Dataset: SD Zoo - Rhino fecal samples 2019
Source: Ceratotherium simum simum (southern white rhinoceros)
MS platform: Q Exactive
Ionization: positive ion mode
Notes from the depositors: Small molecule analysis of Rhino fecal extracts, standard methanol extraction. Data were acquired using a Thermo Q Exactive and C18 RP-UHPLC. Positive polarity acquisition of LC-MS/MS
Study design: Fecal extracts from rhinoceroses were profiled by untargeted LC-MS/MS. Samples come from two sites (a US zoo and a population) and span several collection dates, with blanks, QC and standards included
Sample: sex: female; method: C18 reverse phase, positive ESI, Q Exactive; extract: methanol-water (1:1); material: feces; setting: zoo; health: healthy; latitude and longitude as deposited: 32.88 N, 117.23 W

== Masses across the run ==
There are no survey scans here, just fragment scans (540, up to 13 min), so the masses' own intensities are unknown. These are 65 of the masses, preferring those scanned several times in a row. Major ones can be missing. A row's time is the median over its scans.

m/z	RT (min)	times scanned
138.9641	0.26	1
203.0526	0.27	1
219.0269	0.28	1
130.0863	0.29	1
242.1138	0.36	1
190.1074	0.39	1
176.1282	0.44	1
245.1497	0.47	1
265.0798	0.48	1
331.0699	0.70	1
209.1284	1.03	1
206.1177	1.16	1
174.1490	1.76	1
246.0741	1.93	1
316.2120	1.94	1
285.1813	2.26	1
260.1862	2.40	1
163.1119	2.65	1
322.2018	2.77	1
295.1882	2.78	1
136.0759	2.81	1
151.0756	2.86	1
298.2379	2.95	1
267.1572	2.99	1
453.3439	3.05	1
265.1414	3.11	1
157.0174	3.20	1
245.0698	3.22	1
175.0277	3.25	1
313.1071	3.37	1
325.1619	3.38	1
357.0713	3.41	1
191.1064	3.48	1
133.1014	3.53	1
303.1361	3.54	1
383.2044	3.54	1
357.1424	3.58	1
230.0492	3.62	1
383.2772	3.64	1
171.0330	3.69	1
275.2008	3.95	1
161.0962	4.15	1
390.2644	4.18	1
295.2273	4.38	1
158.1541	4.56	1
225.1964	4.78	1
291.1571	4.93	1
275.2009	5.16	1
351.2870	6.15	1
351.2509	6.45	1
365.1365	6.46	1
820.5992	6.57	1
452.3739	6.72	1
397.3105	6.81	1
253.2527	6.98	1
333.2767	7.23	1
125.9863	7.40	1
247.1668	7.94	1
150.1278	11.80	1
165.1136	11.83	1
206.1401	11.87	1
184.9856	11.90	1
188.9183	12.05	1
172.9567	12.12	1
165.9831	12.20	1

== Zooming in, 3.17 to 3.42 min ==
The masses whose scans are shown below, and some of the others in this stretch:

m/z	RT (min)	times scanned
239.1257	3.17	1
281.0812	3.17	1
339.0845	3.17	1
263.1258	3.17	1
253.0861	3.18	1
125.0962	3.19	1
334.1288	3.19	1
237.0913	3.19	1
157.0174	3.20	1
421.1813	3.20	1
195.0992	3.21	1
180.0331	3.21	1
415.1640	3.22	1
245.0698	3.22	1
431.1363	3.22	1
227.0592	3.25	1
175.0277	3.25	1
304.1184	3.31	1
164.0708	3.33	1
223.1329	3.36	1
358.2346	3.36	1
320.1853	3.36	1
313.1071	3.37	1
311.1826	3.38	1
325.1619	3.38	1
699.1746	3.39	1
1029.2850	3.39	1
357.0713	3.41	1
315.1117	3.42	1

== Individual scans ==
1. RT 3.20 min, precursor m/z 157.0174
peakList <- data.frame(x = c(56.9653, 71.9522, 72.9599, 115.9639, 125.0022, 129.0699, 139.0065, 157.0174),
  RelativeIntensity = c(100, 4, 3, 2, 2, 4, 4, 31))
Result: Likely inorganic or metal-containing ion.

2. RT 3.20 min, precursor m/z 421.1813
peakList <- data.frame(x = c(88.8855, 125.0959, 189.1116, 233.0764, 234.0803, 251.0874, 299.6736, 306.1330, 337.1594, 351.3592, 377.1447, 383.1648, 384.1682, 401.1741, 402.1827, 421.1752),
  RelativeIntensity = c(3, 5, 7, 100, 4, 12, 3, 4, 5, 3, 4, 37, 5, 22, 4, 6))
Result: Mass differences fit HF to 401.1741. Fragments with one fitting formula: 125.0959 C8H13O+.

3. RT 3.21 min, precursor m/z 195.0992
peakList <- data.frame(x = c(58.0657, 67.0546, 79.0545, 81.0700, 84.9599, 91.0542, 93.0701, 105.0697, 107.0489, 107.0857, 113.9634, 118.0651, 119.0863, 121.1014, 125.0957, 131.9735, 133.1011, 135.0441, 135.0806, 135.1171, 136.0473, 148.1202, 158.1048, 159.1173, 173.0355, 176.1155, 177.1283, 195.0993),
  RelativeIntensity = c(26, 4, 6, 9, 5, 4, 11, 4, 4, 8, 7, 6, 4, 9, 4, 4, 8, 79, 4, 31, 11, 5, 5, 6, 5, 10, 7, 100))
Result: Tentative composition C9H16NaO3+. The call may need more than this one scan.

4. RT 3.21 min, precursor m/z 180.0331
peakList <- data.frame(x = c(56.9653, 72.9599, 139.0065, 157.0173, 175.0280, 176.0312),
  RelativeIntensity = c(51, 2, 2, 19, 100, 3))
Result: Reads as calcium adduct ion (CaC7H10NO2+).

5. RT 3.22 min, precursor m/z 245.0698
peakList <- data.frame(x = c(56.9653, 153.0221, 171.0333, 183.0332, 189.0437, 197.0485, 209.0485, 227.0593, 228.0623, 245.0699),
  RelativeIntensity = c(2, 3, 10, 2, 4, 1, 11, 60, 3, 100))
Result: Likely metal adduct ion.

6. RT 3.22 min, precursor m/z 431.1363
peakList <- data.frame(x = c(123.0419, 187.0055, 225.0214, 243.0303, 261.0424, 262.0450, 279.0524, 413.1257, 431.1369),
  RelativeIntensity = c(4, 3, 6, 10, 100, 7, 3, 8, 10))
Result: Tentative formulas, best first: C18H24N4NaO5S+ 0.11.

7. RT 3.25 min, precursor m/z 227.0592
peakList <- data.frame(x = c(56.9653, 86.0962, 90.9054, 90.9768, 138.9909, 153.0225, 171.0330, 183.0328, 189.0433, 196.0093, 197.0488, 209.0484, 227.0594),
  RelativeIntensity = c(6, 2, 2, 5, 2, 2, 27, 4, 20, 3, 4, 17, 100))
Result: Likely metal adduct ion.

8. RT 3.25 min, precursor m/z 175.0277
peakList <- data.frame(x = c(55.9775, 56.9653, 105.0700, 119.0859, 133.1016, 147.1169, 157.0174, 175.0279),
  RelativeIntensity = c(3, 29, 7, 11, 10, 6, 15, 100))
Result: Mass differences fit H2O to 157.0174.

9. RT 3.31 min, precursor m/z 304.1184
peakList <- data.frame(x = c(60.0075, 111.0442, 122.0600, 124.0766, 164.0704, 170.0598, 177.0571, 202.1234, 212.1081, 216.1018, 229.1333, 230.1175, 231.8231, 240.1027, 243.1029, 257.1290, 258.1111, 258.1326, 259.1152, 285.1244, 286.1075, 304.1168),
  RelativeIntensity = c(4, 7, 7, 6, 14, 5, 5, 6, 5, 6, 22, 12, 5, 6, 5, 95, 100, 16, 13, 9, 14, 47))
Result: Mass differences fit H2O to 286.1075, C2H2O3 to 230.1175. Fragments with one fitting formula: 122.0600 C7H8NO+, 111.0442 C6H7O2+.

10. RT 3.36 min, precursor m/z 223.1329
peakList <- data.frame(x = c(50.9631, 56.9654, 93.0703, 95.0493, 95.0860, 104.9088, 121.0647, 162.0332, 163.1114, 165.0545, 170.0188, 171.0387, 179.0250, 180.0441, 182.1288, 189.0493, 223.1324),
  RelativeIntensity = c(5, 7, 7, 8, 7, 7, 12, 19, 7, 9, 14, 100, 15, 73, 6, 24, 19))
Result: Composition C13H19O3+; not identified further. A better scan would help confirm this. Some main peaks are unassigned, so the spectrum may be mixed.

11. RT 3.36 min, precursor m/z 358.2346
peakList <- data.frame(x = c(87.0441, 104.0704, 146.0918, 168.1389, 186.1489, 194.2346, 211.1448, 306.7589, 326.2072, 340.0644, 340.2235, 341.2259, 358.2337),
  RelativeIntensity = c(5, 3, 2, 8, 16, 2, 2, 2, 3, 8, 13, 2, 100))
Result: Tentative composition C17H32N3O5+. A better scan would help confirm this.
Assigned peaks: 87.0441 C4H7O2+; 104.0704 C4H10NO2+; 146.0918 C5H12N3O2+; 168.1389 C10H18NO+; 186.1489 C10H20NO2+; 211.1448 C11H19N2O2+; 326.2072 C16H28N3O4+ (CH4O lost); 340.2235 C17H30N3O4+ (H2O lost); 358.2337 precursor

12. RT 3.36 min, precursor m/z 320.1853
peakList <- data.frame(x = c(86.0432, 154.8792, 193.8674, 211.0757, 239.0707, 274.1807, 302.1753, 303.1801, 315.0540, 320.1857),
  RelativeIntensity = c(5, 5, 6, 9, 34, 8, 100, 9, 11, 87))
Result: Likely formula C18H25NO4 ([M+H]+, ion C18H26NO4+).
Assigned peaks: 274.1807 C17H24NO2+ (CH2O2 lost); 302.1753 C18H24NO3+ (H2O lost); 320.1857 precursor

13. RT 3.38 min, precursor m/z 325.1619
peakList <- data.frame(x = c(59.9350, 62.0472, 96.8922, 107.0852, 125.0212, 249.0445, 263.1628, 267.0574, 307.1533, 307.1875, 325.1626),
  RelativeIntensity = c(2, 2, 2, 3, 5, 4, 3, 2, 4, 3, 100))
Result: Tentative composition C15H26NaO6+. A better scan would help confirm this.

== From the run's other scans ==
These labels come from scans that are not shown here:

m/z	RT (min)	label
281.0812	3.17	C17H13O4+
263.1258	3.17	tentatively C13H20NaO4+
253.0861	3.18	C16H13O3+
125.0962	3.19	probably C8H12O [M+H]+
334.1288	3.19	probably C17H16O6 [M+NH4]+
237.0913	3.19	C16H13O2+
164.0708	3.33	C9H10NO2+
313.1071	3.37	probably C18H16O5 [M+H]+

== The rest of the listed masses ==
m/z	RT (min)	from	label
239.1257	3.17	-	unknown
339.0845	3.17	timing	probably [M+Na]+ of the molecule that gives 334.1288 (C17H16O6)
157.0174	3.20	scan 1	probably an inorganic or metal-containing ion
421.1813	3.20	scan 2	unknown
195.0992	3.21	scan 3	tentatively C9H16NaO3+
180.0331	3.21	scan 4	probably a calcium adduct ion
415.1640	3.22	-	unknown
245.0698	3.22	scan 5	probably a metal adduct ion
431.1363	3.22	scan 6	unknown
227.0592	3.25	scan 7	probably a metal adduct ion
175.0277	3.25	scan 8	unknown
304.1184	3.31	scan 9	unknown
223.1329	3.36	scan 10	probably C13H19O3+ (the spectrum may be mixed)
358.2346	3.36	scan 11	tentatively C17H32N3O5+
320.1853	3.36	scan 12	probably C18H25NO4 [M+H]+
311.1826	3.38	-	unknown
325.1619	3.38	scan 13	tentatively C15H26NaO6+
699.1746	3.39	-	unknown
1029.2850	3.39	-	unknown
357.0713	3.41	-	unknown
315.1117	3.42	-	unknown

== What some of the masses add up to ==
- At 3.19 min, 2 masses probably come from one molecule, C17H16O6: 334.1288 [M+NH4]+ and 339.0845 [M+Na]+.